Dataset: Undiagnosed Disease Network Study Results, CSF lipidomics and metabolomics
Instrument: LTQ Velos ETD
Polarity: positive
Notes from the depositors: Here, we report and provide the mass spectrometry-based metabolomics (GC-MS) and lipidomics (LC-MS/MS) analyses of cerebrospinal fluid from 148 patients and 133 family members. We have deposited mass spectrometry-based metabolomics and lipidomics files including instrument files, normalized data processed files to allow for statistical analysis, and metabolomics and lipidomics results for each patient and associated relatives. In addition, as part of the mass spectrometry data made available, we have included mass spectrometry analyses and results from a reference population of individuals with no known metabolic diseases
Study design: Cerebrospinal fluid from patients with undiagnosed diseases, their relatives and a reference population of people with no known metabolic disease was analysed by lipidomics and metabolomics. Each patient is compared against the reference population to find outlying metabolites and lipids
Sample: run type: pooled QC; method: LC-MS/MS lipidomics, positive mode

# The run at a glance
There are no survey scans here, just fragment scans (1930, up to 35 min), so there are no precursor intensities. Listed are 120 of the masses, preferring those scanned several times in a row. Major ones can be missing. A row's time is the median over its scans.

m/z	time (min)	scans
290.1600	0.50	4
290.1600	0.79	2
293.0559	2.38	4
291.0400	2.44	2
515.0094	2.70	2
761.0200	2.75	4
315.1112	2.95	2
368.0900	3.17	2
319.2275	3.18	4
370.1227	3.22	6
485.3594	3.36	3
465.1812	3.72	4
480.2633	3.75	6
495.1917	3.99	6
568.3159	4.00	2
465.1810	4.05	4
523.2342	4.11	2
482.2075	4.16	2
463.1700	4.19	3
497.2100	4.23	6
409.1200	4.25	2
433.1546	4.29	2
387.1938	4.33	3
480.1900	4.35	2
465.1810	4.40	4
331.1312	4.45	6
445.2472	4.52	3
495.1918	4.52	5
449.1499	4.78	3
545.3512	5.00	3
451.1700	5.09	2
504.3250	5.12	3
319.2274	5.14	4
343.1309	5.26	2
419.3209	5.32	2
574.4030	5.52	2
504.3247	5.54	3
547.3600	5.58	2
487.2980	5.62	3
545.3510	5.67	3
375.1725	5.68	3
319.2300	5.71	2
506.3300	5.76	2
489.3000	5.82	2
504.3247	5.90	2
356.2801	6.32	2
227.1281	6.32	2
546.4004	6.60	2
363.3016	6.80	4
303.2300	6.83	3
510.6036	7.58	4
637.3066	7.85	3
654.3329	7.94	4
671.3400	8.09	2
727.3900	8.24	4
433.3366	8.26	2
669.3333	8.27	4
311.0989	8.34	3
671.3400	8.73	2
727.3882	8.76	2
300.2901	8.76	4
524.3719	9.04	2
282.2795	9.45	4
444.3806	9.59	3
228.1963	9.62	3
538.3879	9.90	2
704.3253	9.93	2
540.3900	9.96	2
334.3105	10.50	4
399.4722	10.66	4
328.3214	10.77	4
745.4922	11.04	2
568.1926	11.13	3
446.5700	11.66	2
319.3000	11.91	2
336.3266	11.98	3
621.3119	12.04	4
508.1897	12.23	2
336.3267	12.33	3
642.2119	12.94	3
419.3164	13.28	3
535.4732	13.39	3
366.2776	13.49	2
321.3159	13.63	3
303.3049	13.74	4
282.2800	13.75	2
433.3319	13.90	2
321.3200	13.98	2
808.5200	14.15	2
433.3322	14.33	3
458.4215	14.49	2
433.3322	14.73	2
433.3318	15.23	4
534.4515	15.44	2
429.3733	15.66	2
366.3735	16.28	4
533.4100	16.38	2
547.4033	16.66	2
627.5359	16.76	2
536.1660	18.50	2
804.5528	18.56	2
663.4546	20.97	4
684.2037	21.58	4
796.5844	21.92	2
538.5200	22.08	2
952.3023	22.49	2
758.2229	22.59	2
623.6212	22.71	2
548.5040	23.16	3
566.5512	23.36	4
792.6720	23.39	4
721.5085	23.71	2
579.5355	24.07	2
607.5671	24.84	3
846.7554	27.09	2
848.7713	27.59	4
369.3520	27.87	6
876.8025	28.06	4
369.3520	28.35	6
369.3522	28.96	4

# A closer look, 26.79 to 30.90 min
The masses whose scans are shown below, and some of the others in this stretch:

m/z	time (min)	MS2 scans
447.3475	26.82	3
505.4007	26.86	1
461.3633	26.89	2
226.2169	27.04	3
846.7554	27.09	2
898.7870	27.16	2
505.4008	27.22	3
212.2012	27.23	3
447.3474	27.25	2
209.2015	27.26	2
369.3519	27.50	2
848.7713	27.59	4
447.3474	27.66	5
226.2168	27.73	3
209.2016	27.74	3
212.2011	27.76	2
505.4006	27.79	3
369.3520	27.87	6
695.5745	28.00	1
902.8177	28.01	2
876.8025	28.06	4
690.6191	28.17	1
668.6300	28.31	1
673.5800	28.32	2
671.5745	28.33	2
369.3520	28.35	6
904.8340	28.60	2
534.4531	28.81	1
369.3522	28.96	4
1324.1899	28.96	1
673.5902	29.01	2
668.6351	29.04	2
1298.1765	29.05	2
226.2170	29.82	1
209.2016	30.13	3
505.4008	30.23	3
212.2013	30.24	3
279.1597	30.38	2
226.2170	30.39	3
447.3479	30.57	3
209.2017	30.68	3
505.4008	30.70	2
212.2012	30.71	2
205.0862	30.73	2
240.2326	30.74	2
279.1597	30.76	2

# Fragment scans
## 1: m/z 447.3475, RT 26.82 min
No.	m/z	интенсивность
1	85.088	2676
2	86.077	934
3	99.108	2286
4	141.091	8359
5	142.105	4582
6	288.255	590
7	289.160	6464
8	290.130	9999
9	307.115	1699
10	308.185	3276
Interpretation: Ion formula probably C28H47O4+. Much of the strong signal is not assigned to this ion.

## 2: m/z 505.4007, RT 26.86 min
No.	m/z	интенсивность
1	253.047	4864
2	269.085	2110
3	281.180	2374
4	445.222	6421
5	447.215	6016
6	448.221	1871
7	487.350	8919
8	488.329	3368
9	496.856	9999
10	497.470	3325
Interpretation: Ion formula probably C30H53N2O4+. A better scan would help confirm this.

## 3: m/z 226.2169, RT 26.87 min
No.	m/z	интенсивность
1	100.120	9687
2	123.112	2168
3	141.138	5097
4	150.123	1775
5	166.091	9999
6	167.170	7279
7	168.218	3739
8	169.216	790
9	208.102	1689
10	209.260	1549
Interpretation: Ion formula probably C14H28NO+. A better scan would help confirm this.

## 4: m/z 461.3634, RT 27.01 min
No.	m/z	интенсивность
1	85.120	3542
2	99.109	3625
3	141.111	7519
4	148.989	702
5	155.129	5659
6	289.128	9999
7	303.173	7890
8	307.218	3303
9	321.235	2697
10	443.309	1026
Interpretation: Ion formula probably C29H49O4+. Another ion of the same compound would help confirm this. Much of the strong signal is not assigned to this ion.

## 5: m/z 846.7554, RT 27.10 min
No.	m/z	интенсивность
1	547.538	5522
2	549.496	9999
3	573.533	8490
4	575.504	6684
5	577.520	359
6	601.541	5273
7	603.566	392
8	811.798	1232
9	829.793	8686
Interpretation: Composition C53H100NO6+; not identified further. A better scan would help confirm this.

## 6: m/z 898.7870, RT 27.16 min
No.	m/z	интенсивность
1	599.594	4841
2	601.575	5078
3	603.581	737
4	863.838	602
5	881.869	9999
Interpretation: Ion formula probably C57H104NO6+. A better scan would help confirm this. Much of the strong signal is not assigned to this ion.

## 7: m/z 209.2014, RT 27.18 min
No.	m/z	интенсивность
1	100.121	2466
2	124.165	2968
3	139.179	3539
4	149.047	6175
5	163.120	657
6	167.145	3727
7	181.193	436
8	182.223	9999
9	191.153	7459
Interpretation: Composition C13H25N2+; not identified further. A better scan would help confirm this.

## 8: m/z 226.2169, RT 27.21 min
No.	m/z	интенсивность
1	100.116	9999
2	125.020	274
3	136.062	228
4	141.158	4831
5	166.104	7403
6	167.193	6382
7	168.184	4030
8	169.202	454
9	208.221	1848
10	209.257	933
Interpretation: Ion formula probably C14H28NO+. A better scan would help confirm this.

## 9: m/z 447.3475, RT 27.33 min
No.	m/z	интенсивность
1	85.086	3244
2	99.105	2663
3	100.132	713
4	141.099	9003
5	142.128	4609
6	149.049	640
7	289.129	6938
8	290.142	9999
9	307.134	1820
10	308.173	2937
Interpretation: Ion formula probably C28H47O4+. A better scan would help confirm this. Much of the strong signal is not assigned to this ion.

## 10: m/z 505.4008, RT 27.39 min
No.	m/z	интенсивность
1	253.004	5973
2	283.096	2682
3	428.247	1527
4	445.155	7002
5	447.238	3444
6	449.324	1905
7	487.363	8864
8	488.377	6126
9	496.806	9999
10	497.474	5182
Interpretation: Ion formula probably C30H53N2O4+. A better scan would help confirm this.

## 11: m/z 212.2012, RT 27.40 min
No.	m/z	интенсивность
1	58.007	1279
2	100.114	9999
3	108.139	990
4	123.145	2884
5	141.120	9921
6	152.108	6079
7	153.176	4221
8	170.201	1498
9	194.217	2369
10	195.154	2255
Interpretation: Ion formula probably C13H26NO+.

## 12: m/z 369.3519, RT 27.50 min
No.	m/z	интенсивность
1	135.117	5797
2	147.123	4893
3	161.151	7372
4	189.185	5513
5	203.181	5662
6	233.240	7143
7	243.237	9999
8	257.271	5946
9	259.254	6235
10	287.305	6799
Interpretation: Composition C27H45+; not identified further. A better scan would help confirm this. Much of the strong signal is not assigned to this ion.

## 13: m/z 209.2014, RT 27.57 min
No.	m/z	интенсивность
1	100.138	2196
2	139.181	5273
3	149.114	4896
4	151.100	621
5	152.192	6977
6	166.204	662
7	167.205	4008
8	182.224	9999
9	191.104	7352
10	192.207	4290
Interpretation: Composition C13H25N2+; not identified further. A better scan would help confirm this.

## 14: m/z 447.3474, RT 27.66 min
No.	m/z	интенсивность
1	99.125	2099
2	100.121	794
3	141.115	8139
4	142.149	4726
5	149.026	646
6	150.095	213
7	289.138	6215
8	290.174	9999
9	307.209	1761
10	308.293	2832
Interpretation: Ion formula probably C28H47O4+. A better scan would help confirm this. Much of the strong signal is not assigned to this ion.

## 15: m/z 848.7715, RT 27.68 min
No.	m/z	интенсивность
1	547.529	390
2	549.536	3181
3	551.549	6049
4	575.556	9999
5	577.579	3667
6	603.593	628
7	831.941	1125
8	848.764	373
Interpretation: Composition C53H102NO6+; not identified further. A better scan would help confirm this.

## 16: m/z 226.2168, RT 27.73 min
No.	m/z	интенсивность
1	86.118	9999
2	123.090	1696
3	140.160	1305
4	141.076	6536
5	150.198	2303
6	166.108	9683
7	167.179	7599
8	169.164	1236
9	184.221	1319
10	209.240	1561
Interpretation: Ion formula probably C14H28NO+. A better scan would help confirm this.

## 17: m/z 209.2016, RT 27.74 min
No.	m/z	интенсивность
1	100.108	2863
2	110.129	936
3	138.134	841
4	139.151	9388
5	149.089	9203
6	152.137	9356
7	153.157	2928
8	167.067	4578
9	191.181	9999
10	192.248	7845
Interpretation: Composition C13H25N2+; not identified further. A better scan would help confirm this.

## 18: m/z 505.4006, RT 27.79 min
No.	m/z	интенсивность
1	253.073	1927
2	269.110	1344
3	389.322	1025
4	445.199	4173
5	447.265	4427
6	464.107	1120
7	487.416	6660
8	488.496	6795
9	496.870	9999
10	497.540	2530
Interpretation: Ion formula probably C30H53N2O4+. A better scan would help confirm this. Much of the strong signal is not assigned to this ion.

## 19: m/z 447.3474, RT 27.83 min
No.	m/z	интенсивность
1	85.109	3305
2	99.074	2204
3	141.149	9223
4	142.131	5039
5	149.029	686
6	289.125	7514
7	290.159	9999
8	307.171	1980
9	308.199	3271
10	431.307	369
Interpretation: Ion formula probably C28H47O4+. A better scan would help confirm this. Much of the strong signal is not assigned to this ion.

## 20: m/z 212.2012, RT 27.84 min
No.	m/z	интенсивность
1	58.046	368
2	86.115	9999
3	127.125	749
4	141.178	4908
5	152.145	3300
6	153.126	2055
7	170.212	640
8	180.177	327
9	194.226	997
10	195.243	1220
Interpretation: Ion formula probably C13H26NO+.

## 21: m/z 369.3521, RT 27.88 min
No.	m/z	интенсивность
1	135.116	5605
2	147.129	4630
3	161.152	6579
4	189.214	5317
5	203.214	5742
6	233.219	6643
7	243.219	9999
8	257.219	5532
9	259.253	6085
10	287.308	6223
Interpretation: Composition C27H45+; not identified further. A better scan would help confirm this. Much of the strong signal is not assigned to this ion.

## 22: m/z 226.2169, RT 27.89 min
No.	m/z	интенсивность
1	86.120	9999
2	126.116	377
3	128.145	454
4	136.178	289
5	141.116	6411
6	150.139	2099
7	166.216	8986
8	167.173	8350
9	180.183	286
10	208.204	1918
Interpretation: Ion formula probably C14H28NO+. A better scan would help confirm this.

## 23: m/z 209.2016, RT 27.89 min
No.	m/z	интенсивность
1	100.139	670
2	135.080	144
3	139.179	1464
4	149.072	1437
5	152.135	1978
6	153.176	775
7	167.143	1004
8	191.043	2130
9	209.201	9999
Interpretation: Composition C13H25N2+; not identified further. A better scan would help confirm this.

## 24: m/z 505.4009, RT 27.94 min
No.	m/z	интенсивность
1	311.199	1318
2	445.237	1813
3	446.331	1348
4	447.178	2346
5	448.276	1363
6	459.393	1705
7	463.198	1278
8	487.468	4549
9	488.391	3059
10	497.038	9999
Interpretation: Ion formula probably C30H53N2O4+. A better scan would help confirm this.

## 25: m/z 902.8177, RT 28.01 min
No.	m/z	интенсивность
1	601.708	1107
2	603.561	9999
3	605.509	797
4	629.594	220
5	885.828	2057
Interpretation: Ion formula probably C57H108NO6+. A better scan would help confirm this. (p = 0.74).
Peaks: m/z 603.561 C39H73NO3+•

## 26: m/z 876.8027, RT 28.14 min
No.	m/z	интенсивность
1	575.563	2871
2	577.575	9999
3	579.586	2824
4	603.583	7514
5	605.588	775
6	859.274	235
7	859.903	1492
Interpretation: Composition C55H106NO6+; not identified further. A better scan would help confirm this.

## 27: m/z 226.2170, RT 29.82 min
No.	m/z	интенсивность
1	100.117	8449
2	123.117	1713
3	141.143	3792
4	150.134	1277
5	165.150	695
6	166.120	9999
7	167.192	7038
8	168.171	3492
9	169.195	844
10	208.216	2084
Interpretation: Ion formula probably C14H28NO+. A better scan would help confirm this.

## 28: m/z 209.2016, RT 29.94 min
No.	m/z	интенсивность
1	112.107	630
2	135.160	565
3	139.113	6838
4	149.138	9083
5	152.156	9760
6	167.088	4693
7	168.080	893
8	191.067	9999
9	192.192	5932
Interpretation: Composition C13H25N2+; not identified further. A better scan would help confirm this.

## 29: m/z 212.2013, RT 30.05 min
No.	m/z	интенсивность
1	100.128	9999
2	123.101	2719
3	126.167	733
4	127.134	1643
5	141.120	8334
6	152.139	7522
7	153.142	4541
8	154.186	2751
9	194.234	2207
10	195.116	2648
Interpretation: Ion formula probably C13H26NO+.

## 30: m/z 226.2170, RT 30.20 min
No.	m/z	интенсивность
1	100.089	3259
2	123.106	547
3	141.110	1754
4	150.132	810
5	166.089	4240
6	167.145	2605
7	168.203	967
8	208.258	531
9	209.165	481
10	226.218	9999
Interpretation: Ion formula probably C14H28NO+. A better scan would help confirm this.

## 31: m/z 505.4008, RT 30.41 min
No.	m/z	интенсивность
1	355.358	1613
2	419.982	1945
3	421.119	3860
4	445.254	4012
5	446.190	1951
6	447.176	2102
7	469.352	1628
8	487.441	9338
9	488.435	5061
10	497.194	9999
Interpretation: Ion formula probably C30H53N2O4+. A better scan would help confirm this.

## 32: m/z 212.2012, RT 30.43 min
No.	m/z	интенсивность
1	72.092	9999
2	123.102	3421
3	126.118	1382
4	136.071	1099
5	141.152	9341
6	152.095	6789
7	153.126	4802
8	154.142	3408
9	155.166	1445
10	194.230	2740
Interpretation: Ion formula probably C13H26NO+.

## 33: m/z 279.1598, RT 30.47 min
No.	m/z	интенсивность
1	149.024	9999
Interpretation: Likely formula C16H22O4 ([M+H]+, ion C16H23O4+). (p = 0.78). Class: Benzene and substituted derivatives.
Candidates for C16H22O4 [M+H]+, with the chance of each: Dibutyl phthalate, CCCCOC(=O)c1ccccc1C(=O)OCCCC 0.30 | Diisobutyl phthalate, CC(C)COC(=O)c1ccccc1C(=O)OCC(C)C 0.06 | Octyl hydrogen phthalate, CCCCCCCCOC(=O)c1ccccc1C(=O)O 0.06 | none of these 0.58
Peaks: m/z 149.024 C8H5O3+ loss of C8H18O

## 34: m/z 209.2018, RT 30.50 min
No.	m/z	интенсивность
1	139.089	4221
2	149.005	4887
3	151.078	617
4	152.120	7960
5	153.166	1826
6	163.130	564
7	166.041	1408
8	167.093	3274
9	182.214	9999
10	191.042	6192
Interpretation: Reads as siloxane background ion. A better scan would help confirm this. (p = 0.87)

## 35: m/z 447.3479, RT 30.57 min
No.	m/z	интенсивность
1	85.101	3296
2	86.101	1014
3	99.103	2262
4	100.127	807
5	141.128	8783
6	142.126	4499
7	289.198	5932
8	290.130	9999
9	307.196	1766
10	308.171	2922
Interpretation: Ion formula probably C28H47O4+. Much of the strong signal is not assigned to this ion.

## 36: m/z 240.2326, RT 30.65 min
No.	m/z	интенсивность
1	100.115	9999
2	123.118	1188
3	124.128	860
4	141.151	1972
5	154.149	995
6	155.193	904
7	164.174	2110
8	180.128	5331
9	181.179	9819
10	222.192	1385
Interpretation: Ion formula probably C15H30NO+. A better scan would help confirm this.

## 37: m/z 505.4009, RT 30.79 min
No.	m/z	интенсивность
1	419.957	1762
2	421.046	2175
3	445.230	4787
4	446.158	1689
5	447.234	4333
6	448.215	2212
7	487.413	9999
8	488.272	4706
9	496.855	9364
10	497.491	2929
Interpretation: Ion formula probably C30H53N2O4+. A better scan would help confirm this.

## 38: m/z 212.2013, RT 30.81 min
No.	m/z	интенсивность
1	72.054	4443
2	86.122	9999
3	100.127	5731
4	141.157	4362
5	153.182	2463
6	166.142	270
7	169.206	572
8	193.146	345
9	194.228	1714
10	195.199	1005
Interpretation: Ion formula probably C13H26NO+. A better scan would help confirm this. Much of the strong signal is not assigned to this ion.

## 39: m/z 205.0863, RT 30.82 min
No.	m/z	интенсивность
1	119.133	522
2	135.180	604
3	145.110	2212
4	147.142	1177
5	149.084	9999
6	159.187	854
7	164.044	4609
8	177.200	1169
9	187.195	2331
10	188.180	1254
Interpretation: Composition C12H13O3+; not identified further. A better scan would help confirm this. Much of the strong signal is not assigned to this ion.

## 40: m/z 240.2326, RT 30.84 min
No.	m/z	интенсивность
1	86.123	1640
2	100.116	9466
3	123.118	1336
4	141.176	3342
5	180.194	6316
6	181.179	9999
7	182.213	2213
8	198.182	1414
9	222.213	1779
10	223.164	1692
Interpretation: Ion formula probably C15H30NO+. A better scan would help confirm this.

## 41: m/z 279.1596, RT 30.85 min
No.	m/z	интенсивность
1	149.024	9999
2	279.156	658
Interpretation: Likely formula C16H22O4 ([M+H]+, ion C16H23O4+). (p = 0.78).
Candidates for C16H22O4 [M+H]+, with the chance of each: Dibutyl phthalate, CCCCOC(=O)c1ccccc1C(=O)OCCCC 0.30 | Octyl hydrogen phthalate, CCCCCCCCOC(=O)c1ccccc1C(=O)O 0.08 | Diisobutyl phthalate, CC(C)COC(=O)c1ccccc1C(=O)OCC(C)C 0.07 | none of these 0.55
Peaks: m/z 149.024 C8H5O3+ loss of C8H18O

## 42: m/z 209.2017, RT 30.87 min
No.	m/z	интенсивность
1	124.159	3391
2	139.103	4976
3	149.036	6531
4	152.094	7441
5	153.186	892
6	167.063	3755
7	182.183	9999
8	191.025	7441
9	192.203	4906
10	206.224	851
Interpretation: Reads as siloxane background ion. A better scan would help confirm this. (p = 0.86)

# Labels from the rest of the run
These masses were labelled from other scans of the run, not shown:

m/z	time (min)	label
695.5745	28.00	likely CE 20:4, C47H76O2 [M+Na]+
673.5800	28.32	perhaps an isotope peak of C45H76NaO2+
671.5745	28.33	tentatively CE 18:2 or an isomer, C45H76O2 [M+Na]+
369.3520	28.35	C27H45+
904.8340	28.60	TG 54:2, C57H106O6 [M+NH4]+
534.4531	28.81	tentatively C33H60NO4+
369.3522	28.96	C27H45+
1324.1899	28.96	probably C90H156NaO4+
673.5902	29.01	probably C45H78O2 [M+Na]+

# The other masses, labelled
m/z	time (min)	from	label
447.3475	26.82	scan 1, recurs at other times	tentatively C28H47O4+ (the spectrum may be mixed) (perhaps background, or a peak's tail)
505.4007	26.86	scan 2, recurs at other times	tentatively C30H53N2O4+ (perhaps background, or a peak's tail)
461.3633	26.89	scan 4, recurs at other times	tentatively C29H49O4+ (the spectrum may be mixed) (perhaps background, or a peak's tail)
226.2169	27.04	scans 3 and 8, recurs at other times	tentatively C14H28NO+ (perhaps background, or a peak's tail)
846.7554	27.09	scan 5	probably C53H100NO6+
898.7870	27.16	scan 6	tentatively C57H104NO6+ (the spectrum may be mixed)
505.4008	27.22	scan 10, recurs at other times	tentatively C30H53N2O4+ (perhaps background, or a peak's tail)
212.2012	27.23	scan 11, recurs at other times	tentatively C13H26NO+ (perhaps background, or a peak's tail)
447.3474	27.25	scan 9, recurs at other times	tentatively C28H47O4+ (the spectrum may be mixed) (perhaps background, or a peak's tail)
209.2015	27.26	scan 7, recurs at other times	probably C13H25N2+ (perhaps background, or a peak's tail)
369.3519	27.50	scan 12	probably C27H45+ (the spectrum may be mixed)
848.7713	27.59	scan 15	probably C53H102NO6+
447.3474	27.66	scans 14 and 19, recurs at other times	tentatively C28H47O4+ (the spectrum may be mixed) (perhaps background, or a peak's tail)
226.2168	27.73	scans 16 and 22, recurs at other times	tentatively C14H28NO+ (perhaps background, or a peak's tail)
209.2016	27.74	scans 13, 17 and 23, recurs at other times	probably C13H25N2+ (perhaps background, or a peak's tail)
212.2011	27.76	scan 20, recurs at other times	tentatively C13H26NO+ (perhaps background, or a peak's tail)
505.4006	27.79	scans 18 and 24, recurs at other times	tentatively C30H53N2O4+ (the spectrum may be mixed) (perhaps background, or a peak's tail)
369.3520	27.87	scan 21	probably C27H45+ (the spectrum may be mixed)
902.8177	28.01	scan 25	tentatively C57H108NO6+
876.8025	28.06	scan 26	probably C55H106NO6+
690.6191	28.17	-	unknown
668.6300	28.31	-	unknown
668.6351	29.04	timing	probably [M+NH4]+ of the molecule that gives 673.5902 (C45H78O2)
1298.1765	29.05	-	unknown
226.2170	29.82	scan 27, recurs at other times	tentatively C14H28NO+ (perhaps background, or a peak's tail)
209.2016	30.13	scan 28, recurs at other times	probably C13H25N2+ (perhaps background, or a peak's tail)
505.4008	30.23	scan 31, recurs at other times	tentatively C30H53N2O4+ (perhaps background, or a peak's tail)
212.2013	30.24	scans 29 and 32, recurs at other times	tentatively C13H26NO+ (perhaps background, or a peak's tail)
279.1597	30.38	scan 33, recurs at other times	probably C16H22O4 [M+H]+ (perhaps background, or a peak's tail)
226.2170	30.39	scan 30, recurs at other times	tentatively C14H28NO+ (perhaps background, or a peak's tail)
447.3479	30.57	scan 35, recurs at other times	tentatively C28H47O4+ (the spectrum may be mixed) (perhaps background, or a peak's tail)
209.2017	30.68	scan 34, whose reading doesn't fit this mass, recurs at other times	unknown (perhaps background, or a peak's tail)
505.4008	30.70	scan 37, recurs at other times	tentatively C30H53N2O4+ (perhaps background, or a peak's tail)
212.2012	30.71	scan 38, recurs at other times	tentatively C13H26NO+ (the spectrum may be mixed) (perhaps background, or a peak's tail)
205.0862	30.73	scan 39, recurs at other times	probably C12H13O3+ (the spectrum may be mixed) (perhaps background, or a peak's tail)
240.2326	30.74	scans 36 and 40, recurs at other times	tentatively C15H30NO+ (perhaps background, or a peak's tail)
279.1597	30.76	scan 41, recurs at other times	probably C16H22O4 [M+H]+ (perhaps background, or a peak's tail)

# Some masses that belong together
- At 29.01 min, 2 masses probably come from one molecule, C45H78O2: 673.5902 [M+Na]+ and 668.6351 [M+NH4]+.